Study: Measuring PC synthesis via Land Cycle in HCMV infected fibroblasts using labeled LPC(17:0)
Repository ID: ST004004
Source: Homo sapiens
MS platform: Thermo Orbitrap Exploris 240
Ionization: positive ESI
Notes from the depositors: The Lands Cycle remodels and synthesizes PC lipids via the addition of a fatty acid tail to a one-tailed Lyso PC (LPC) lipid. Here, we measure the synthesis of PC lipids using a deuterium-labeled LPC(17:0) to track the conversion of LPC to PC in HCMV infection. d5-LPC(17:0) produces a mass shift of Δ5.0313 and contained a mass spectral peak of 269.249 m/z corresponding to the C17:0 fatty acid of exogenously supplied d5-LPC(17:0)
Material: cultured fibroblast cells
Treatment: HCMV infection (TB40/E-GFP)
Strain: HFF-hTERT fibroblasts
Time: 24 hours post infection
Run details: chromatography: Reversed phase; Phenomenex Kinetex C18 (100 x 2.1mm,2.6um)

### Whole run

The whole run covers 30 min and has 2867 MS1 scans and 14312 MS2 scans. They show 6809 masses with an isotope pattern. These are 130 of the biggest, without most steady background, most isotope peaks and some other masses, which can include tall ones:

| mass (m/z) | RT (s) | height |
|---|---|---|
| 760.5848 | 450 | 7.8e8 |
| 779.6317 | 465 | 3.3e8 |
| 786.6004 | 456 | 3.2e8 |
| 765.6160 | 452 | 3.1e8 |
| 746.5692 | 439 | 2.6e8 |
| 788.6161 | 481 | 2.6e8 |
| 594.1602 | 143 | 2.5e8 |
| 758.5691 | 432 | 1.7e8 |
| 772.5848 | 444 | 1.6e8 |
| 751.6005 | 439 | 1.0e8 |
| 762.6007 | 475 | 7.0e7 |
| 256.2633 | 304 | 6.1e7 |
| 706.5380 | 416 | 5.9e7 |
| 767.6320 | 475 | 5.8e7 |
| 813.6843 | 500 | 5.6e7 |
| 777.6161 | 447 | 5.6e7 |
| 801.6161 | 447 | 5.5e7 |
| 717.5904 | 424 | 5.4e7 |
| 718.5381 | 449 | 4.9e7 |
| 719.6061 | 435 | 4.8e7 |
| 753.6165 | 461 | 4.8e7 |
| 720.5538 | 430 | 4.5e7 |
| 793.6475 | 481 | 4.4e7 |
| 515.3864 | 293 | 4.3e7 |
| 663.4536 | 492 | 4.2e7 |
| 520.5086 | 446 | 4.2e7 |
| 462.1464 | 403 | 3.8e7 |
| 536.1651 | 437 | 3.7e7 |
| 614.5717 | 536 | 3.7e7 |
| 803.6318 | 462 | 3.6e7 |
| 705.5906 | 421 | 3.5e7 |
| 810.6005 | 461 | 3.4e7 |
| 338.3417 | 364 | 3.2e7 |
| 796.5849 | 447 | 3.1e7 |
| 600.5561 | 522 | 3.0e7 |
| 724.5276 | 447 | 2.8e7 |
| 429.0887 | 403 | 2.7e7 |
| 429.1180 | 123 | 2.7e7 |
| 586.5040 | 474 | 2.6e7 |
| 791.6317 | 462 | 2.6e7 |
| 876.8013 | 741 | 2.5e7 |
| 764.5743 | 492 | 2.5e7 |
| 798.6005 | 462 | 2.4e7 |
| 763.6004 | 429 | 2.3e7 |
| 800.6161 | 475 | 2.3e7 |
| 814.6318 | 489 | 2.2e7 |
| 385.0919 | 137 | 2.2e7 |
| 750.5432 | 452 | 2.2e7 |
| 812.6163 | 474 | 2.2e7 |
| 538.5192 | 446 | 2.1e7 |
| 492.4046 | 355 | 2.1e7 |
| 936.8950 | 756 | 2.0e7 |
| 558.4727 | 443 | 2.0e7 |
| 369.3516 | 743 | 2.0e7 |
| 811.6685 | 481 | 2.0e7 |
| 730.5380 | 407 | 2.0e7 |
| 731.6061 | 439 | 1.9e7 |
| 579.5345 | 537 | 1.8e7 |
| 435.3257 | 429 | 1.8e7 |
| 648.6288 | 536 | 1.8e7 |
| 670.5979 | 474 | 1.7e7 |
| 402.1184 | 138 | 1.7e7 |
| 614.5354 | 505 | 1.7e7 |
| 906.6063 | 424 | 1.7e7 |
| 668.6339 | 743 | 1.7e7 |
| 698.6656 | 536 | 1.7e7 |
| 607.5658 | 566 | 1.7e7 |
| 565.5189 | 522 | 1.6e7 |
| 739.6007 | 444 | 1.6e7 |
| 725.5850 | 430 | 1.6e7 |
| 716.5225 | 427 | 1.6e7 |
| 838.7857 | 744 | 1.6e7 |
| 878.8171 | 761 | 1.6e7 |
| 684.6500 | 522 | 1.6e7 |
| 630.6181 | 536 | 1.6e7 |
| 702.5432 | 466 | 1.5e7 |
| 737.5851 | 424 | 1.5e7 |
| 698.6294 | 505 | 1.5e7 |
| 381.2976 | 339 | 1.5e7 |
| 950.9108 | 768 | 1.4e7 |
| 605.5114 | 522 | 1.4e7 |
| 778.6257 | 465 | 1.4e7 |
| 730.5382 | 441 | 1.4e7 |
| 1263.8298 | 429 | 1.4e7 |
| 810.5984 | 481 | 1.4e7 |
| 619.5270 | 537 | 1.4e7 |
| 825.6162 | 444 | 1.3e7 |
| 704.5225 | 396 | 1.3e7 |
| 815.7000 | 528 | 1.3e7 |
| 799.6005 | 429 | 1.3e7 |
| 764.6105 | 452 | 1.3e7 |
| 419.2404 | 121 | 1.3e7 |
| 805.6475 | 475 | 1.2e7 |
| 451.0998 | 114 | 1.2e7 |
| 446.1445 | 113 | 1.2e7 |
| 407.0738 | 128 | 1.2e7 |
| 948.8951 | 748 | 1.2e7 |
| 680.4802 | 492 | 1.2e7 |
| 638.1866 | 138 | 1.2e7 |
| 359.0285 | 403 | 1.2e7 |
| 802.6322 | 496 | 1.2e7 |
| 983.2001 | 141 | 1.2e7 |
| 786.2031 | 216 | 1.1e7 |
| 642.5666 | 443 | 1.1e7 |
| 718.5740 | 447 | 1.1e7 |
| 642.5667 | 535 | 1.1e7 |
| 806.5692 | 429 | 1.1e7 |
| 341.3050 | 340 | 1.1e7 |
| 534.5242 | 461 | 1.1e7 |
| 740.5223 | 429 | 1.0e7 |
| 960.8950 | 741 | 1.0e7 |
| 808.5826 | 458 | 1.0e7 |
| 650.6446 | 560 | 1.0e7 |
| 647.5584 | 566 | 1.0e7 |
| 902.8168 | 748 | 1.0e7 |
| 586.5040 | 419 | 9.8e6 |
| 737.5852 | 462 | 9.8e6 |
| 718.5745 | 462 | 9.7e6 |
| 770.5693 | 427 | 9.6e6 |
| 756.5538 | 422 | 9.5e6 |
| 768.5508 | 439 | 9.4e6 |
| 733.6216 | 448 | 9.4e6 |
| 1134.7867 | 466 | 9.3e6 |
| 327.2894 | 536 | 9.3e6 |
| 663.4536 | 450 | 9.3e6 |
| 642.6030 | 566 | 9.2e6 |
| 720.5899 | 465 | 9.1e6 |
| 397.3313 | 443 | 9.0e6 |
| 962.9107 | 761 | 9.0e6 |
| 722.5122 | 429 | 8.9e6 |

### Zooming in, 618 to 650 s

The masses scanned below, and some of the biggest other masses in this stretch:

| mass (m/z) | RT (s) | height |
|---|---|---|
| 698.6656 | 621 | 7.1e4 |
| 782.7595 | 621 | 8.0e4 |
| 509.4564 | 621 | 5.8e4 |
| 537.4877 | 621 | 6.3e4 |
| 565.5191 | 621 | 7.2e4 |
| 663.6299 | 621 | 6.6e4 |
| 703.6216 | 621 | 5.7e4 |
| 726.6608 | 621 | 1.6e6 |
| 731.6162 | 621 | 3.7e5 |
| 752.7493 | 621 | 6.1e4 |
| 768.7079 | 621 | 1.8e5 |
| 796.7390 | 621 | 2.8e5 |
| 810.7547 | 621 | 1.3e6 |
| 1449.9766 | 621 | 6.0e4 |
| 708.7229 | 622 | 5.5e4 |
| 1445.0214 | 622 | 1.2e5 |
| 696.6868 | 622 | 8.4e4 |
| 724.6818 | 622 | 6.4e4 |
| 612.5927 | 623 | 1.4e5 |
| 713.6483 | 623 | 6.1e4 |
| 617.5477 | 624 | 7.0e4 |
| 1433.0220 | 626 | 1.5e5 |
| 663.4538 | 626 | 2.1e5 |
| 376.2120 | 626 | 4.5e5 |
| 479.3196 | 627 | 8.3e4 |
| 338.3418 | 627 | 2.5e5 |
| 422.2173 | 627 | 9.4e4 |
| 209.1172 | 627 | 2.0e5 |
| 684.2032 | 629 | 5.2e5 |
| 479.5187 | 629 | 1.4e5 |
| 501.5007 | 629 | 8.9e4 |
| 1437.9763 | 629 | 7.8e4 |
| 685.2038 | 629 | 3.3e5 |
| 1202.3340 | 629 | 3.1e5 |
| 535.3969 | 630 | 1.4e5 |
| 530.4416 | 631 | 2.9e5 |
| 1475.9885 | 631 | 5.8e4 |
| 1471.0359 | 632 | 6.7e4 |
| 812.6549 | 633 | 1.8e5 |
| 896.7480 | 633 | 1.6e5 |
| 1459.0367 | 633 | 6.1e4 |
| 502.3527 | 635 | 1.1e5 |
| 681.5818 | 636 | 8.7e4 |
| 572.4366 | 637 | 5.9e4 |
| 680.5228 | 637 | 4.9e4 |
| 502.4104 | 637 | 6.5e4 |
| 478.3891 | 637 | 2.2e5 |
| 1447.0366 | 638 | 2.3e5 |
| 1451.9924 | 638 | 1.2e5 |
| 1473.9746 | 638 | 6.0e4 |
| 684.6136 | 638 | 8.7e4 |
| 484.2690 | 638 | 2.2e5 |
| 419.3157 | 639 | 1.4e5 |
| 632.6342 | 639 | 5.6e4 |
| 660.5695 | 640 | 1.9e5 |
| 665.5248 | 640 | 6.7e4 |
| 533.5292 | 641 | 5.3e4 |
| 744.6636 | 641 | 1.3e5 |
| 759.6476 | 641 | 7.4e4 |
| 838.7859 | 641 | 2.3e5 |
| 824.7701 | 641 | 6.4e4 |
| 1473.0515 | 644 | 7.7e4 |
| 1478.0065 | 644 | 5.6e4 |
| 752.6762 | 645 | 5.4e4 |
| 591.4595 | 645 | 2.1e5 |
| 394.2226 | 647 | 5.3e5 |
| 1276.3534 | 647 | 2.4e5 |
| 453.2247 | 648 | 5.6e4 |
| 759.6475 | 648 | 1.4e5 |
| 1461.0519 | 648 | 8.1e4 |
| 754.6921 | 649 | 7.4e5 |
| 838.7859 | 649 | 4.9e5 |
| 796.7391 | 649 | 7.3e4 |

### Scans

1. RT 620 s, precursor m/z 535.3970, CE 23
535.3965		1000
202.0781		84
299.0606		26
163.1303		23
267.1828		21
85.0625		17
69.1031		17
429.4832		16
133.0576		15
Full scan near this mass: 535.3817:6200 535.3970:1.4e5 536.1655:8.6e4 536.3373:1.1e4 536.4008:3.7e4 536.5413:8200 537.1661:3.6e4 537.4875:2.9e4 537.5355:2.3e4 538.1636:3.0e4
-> Best ion formula, uncertain: C30H56NaO6+. This ion alone may not settle the call.

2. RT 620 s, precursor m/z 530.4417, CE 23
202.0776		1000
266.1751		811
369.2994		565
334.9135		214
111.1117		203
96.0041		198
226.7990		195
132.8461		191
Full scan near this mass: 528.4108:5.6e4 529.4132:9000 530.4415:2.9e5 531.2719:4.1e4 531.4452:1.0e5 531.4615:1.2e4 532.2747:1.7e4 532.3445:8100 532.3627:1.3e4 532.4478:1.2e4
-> Best ion formula, uncertain: C30H60NO6+.

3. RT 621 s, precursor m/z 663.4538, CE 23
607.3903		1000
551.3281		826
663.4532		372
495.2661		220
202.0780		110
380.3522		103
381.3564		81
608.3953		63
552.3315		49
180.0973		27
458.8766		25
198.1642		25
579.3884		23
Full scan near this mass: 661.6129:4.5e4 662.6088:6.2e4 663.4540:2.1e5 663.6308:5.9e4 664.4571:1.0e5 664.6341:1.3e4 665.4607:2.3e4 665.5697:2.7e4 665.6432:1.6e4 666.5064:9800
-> [M+H]+ of C42H63O4P, probably Tris(2,4-di-tert-butylphenyl)phosphate, CC(C)(C)c1ccc(OP(=O)(Oc2ccc(C(C)(C)C)cc2C(C)(C)C)Oc2ccc(C(C)(C)C)cc2C(C)(C)C)c(C(C)(C)C)c1. Confidence 0.78. Likely class: Organic phosphoric acids and derivatives.
Candidates for C42H63O4P [M+H]+, with the chance of each: Tris(2,4-di-tert-butylphenyl)phosphate, CC(C)(C)c1ccc(OP(=O)(Oc2ccc(C(C)(C)C)cc2C(C)(C)C)Oc2ccc(C(C)(C)C)cc2C(C)(C)C)c(C(C)(C)C)c1: 78%; none of these: 22%
Fragment ions: m/z 495.2661 C30H40O4P+; m/z 551.3281 C34H48O4P+; m/z 607.3903 C38H56O4P+ loss of C4H8; m/z 663.4532 C42H64O4P+ precursor

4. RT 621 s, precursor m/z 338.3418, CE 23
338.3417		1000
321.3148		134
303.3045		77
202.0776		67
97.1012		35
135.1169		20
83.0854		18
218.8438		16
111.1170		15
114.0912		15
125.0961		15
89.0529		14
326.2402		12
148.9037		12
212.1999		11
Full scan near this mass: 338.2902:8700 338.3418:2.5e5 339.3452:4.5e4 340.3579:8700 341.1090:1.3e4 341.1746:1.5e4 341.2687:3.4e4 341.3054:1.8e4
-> Tentatively the lipid FA 22:1 amide (C22H43NO, [M+H]+). Confidence 0.53.
Fragment ions: m/z 83.0854 C6H11+; m/z 97.1012 C7H13+; m/z 111.1170 C8H15+; m/z 114.0912 C6H12NO+; m/z 125.0961 C8H13O+; m/z 135.1169 C10H15+; m/z 212.1999 C13H26NO+; m/z 303.3045 C22H39+ loss of H2O + NH3; m/z 321.3148 C22H41O+ loss of NH3; m/z 338.3417 C22H44NO+ precursor

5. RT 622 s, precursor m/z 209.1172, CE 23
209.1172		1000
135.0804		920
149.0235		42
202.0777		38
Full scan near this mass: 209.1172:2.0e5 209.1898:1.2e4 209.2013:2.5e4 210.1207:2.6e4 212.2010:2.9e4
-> Ion C12H17O3+, likely [M+H]+ of C12H16O3; structure open. Confidence 0.80.
Fragment ions: m/z 135.0804 C9H11O+ loss of C3H6O2; m/z 209.1172 C12H17O3+ precursor

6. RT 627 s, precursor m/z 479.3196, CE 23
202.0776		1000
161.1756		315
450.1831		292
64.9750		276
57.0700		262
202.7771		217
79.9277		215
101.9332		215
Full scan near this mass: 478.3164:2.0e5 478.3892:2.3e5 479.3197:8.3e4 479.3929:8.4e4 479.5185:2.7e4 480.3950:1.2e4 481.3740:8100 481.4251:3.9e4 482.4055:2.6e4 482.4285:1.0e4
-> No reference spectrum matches. No formula scored well. The spectrum may be mixed.

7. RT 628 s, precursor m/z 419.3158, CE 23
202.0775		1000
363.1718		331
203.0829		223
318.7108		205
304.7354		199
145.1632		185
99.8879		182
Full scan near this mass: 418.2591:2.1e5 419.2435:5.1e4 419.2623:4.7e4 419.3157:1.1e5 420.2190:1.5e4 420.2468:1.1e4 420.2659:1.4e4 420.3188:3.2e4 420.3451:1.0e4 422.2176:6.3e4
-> Best ion formula, uncertain: C26H43O4+. This scan alone may not settle the call. Some main peaks are unassigned, so the spectrum may be mixed.

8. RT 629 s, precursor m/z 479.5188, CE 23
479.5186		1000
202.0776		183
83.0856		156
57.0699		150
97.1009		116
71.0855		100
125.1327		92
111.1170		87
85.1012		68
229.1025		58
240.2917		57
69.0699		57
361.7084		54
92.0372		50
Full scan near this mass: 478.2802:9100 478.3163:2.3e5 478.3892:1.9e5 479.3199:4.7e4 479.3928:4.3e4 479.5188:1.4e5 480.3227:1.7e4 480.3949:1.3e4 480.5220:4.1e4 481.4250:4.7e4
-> Ion C33H67O+, likely [M+H]+ of C33H66O; structure open. Confidence 0.74.
Fragment ions: m/z 57.0699 C4H9+; m/z 69.0699 C5H9+; m/z 71.0855 C5H11+; m/z 83.0856 C6H11+; m/z 85.1012 C6H13+; m/z 97.1009 C7H13+; m/z 111.1170 C8H15+; m/z 125.1327 C9H17+; m/z 479.5186 C33H67O+ precursor

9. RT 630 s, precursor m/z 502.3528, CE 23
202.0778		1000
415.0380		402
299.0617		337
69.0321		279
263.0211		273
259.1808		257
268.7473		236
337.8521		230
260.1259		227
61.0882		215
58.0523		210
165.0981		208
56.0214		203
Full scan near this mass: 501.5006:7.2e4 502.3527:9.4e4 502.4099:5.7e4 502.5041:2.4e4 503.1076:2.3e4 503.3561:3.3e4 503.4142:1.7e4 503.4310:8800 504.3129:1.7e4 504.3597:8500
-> Reads as siloxane background ion. This scan alone may not settle the call. Confidence 0.93.

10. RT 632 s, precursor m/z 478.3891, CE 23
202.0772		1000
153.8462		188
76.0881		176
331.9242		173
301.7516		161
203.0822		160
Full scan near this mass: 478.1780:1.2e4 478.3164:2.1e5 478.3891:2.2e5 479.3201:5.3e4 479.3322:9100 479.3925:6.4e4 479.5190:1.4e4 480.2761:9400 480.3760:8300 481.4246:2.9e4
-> Best ion formula, uncertain: C29H52NO4+. The spectrum may be mixed.

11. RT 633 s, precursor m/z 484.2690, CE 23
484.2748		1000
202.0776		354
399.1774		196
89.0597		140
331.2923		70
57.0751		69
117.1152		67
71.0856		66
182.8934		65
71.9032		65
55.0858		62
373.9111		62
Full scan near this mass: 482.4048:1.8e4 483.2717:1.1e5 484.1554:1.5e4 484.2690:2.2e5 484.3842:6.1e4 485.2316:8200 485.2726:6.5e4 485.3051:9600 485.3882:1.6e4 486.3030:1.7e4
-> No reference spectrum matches. No formula scored well.

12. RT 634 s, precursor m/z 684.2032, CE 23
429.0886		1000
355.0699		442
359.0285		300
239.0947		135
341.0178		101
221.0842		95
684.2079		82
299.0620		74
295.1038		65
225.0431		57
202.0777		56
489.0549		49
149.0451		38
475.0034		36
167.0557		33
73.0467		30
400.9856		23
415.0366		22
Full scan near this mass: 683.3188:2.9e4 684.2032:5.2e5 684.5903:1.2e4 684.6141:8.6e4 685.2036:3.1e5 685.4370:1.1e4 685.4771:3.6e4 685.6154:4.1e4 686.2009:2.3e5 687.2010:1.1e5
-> Reads as siloxane background ion. Confidence 0.95.

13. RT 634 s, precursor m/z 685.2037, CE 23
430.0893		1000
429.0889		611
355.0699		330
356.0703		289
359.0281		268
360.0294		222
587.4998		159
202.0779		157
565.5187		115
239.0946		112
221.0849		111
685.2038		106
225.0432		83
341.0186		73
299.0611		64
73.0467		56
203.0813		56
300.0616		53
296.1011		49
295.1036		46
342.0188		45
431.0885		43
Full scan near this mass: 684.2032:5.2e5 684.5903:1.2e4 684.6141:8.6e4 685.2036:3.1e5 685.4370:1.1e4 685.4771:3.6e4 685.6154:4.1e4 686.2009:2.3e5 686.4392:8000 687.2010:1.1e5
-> Reads as siloxane background ion. Confidence 0.95.

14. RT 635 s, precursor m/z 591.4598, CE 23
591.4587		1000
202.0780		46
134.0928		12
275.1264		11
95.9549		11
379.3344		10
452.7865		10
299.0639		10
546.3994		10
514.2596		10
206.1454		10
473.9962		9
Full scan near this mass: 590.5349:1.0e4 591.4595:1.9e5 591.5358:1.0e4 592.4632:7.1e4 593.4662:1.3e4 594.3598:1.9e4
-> Best ion formula, uncertain: C34H64NaO6+. This scan alone may not settle the call.

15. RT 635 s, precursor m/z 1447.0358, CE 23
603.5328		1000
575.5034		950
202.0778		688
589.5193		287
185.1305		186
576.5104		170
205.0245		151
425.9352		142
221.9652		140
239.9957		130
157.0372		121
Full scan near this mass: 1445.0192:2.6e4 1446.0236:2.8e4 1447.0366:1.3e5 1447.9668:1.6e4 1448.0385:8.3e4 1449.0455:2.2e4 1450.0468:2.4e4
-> Best ion formula, uncertain: C79H150NO17P2+. Some main peaks are unassigned, so the spectrum may be mixed.

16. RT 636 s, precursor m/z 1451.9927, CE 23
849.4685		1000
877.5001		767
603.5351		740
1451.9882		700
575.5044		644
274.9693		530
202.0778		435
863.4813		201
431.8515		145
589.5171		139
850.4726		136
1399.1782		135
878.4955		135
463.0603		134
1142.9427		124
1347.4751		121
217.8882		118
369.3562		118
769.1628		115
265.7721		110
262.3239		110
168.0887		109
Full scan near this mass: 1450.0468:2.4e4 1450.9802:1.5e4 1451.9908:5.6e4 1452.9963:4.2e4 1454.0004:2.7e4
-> Elutes with scan 15, and together they fit one molecule, C79H146O17P2, as [M+NH4]+ there and [M+Na]+ here. That would make the ion C79H146NaO17P2+.

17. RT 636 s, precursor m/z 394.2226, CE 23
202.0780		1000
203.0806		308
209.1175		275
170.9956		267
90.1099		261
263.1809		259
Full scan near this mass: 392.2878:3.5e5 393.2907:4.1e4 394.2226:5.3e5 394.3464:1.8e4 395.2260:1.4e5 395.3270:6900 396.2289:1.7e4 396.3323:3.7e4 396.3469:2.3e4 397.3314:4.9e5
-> Best ion formula, uncertain: C21H32NO6+. This ion alone may not settle the call. Confidence 0.65.
Fragment ions: m/z 209.1175 C12H17O3+

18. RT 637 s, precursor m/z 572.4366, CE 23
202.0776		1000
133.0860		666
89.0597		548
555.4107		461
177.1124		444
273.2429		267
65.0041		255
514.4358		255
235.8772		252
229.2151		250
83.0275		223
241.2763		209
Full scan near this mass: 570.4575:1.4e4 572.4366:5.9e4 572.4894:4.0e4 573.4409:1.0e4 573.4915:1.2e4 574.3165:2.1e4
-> Ion formula C28H62NO10+; adduct and structure open. Confidence 0.97.
Fragment ions: m/z 89.0597 C4H9O2+; m/z 133.0860 C6H13O3+; m/z 177.1124 C8H17O4+; m/z 273.2429 C16H33O3+; m/z 555.4107 C28H59O10+ loss of NH3

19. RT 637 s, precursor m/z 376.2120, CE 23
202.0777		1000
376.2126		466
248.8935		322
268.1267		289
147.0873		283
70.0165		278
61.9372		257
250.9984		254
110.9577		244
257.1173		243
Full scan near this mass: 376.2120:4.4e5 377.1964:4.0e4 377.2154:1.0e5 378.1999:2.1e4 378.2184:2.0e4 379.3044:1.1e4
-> Best ion formula, uncertain: C21H30NO5+. This scan alone may not settle the call. Some main peaks are unassigned, so the spectrum may be mixed.

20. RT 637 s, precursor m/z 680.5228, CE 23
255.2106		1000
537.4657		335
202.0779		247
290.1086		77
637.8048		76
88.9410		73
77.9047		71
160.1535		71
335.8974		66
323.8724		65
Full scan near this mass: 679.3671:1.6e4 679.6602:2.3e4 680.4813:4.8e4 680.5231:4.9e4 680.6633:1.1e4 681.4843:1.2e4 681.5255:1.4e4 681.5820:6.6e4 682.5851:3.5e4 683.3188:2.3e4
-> Ion formula C38H75KNO6+; adduct and structure open. This ion alone may not settle the call. Confidence 0.91.
Fragment ions: m/z 255.2106 C19H27+

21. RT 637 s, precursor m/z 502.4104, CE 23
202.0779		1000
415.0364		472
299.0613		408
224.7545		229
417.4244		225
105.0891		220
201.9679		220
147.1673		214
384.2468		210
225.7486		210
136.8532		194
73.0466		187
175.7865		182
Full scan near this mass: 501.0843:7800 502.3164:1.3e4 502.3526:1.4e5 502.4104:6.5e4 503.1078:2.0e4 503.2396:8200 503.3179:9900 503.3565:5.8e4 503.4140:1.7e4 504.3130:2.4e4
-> Reads as siloxane background ion. This scan alone may not settle the call. Confidence 0.93. The spectrum may be mixed.

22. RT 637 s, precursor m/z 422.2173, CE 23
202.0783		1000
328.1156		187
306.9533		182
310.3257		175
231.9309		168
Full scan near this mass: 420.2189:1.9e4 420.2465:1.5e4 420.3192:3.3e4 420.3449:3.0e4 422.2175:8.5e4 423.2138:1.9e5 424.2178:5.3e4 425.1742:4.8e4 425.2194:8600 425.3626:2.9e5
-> Best ion formula, uncertain: C22H32NO7+. Confidence 0.51.

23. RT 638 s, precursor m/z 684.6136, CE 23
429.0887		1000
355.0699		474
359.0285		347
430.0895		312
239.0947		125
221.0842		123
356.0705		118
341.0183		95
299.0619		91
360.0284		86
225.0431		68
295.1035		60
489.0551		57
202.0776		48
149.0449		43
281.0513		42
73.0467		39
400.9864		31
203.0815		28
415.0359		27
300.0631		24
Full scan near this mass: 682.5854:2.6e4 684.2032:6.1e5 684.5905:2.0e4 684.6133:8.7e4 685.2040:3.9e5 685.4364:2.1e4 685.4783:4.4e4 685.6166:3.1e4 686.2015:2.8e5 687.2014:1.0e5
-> Reads as siloxane background ion. Confidence 0.95. The spectrum may be mixed.

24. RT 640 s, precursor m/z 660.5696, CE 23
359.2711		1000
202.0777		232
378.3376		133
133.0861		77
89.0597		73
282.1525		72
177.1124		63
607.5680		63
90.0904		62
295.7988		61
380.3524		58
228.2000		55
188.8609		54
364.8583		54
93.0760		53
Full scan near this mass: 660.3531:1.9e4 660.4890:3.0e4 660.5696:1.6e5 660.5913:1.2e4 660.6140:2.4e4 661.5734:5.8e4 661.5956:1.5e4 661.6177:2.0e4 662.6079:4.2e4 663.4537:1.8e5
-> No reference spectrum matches. Formula candidates: C38H79NO5P+ 0.17.

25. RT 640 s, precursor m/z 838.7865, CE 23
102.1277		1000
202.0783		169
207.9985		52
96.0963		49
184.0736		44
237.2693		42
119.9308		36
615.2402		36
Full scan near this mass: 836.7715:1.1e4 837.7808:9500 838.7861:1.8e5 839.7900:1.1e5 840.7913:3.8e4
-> Best ion formula, uncertain: C52H104NO6+. Confidence 0.71.
Fragment ions: m/z 102.1277 C6H16N+

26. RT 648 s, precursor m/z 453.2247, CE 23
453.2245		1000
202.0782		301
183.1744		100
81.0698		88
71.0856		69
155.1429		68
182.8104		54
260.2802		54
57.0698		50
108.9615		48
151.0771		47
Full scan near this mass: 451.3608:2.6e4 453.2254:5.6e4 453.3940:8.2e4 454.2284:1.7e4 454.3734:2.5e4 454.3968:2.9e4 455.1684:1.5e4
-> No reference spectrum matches. Formula candidates: C25H34NaO6+ 0.43. The spectrum may be mixed.

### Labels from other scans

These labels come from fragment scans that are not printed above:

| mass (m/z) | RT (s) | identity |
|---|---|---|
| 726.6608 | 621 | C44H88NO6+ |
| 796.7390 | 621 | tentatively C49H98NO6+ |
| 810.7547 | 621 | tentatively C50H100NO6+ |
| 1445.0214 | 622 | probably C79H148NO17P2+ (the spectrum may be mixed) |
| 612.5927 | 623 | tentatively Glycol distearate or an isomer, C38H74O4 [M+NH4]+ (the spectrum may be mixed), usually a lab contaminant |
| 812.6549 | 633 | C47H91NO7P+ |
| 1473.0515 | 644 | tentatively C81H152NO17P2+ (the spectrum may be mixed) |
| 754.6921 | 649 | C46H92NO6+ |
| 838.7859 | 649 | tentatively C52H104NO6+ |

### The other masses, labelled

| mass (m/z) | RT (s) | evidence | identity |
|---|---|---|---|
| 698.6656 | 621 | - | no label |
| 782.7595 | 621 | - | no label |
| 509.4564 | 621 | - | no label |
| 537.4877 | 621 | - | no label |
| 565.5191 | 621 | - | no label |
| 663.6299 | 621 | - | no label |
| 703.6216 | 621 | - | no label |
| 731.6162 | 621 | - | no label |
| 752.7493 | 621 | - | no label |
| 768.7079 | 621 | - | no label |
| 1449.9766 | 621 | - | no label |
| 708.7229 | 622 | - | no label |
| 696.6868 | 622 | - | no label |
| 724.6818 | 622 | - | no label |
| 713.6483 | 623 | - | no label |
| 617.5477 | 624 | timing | probably [M+Na]+ of the molecule that gives 612.5927 (tentatively Glycol distearate or an isomer), usually a lab contaminant |
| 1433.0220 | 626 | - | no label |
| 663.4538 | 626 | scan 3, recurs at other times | likely Tris(2,4-di-tert-butylphenyl)phosphate, C42H63O4P [M+H]+, usually a lab contaminant (perhaps background, or a peak's tail) |
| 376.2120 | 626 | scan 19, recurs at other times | tentatively C21H30NO5+ (the spectrum may be mixed) (perhaps background, or a peak's tail) |
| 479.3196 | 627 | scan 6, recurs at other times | no label (perhaps background, or a peak's tail) |
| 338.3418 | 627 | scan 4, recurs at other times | tentatively FA 22:1 amide, C22H43NO [M+H]+, usually a lab contaminant (perhaps background, or a peak's tail) |
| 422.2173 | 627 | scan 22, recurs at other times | tentatively C22H32NO7+ (perhaps background, or a peak's tail) |
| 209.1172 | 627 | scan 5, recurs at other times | probably C12H16O3 [M+H]+ (perhaps background, or a peak's tail) |
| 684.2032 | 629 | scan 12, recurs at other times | probably a siloxane background ion (perhaps background, or a peak's tail) |
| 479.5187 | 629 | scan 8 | probably C33H66O [M+H]+ |
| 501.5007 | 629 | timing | probably [M+Na]+ of the molecule that gives 479.5187 (C33H66O) |
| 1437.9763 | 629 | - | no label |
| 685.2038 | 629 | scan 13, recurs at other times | probably a siloxane background ion (perhaps background, or a peak's tail) |
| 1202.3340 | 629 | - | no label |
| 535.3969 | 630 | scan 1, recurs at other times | tentatively C30H56NaO6+ (perhaps background, or a peak's tail) |
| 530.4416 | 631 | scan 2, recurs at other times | tentatively C30H60NO6+ (perhaps background, or a peak's tail) |
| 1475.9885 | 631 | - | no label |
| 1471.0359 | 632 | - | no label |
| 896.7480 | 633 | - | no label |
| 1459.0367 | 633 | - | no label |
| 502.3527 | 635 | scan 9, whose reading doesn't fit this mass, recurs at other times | no label (perhaps background, or a peak's tail) |
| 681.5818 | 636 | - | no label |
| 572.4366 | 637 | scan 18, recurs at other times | C28H62NO10+ (perhaps background, or a peak's tail) |
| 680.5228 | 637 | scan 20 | probably C38H75KNO6+ |
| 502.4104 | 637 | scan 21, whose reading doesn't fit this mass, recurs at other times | no label (perhaps background, or a peak's tail) |
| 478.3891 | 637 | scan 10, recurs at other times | tentatively C29H52NO4+ (the spectrum may be mixed) (perhaps background, or a peak's tail) |
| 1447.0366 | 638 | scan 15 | tentatively C79H150NO17P2+ (the spectrum may be mixed), which with 1451.9924 and 1473.9746 fits [M+NH4]+ of C79H146O17P2 |
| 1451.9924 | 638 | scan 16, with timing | probably [M+Na]+ of the molecule that gives 1447.0366 (tentatively C79H146O17P2) |
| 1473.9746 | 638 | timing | probably [M+2Na-H]+ of the molecule that gives 1447.0366 (tentatively C79H146O17P2) |
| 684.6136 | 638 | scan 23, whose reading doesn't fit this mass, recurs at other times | no label (perhaps background, or a peak's tail) |
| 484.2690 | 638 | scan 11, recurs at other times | no label (perhaps background, or a peak's tail) |
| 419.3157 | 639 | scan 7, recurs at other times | tentatively C26H43O4+ (the spectrum may be mixed) (perhaps background, or a peak's tail) |
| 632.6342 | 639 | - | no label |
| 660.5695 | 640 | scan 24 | no label |
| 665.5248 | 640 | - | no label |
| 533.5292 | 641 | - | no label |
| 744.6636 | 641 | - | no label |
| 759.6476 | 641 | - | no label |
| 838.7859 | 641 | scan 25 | tentatively C52H104NO6+ |
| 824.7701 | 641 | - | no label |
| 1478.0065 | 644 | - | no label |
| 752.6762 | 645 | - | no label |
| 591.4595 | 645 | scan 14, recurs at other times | tentatively C34H64NaO6+ (perhaps background, or a peak's tail) |
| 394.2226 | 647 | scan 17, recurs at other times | tentatively C21H32NO6+ (perhaps background, or a peak's tail) |
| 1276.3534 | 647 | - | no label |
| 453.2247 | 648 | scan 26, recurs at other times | no label (perhaps background, or a peak's tail) |
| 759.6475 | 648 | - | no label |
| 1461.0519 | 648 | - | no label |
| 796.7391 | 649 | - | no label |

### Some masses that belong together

- At 623 s, 2 masses probably come from one molecule, tentatively Glycol distearate or an isomer (C38H74O4), usually a lab contaminant: 612.5927 [M+NH4]+ and 617.5477 [M+Na]+.
- At 629 s, 2 masses probably come from one molecule, C33H66O: 479.5187 [M+H]+ and 501.5007 [M+Na]+.
- At 638 s, 3 masses probably come from one molecule, C79H146O17P2: 1447.0366 [M+NH4]+, 1451.9924 [M+Na]+ and 1473.9746 [M+2Na-H]+.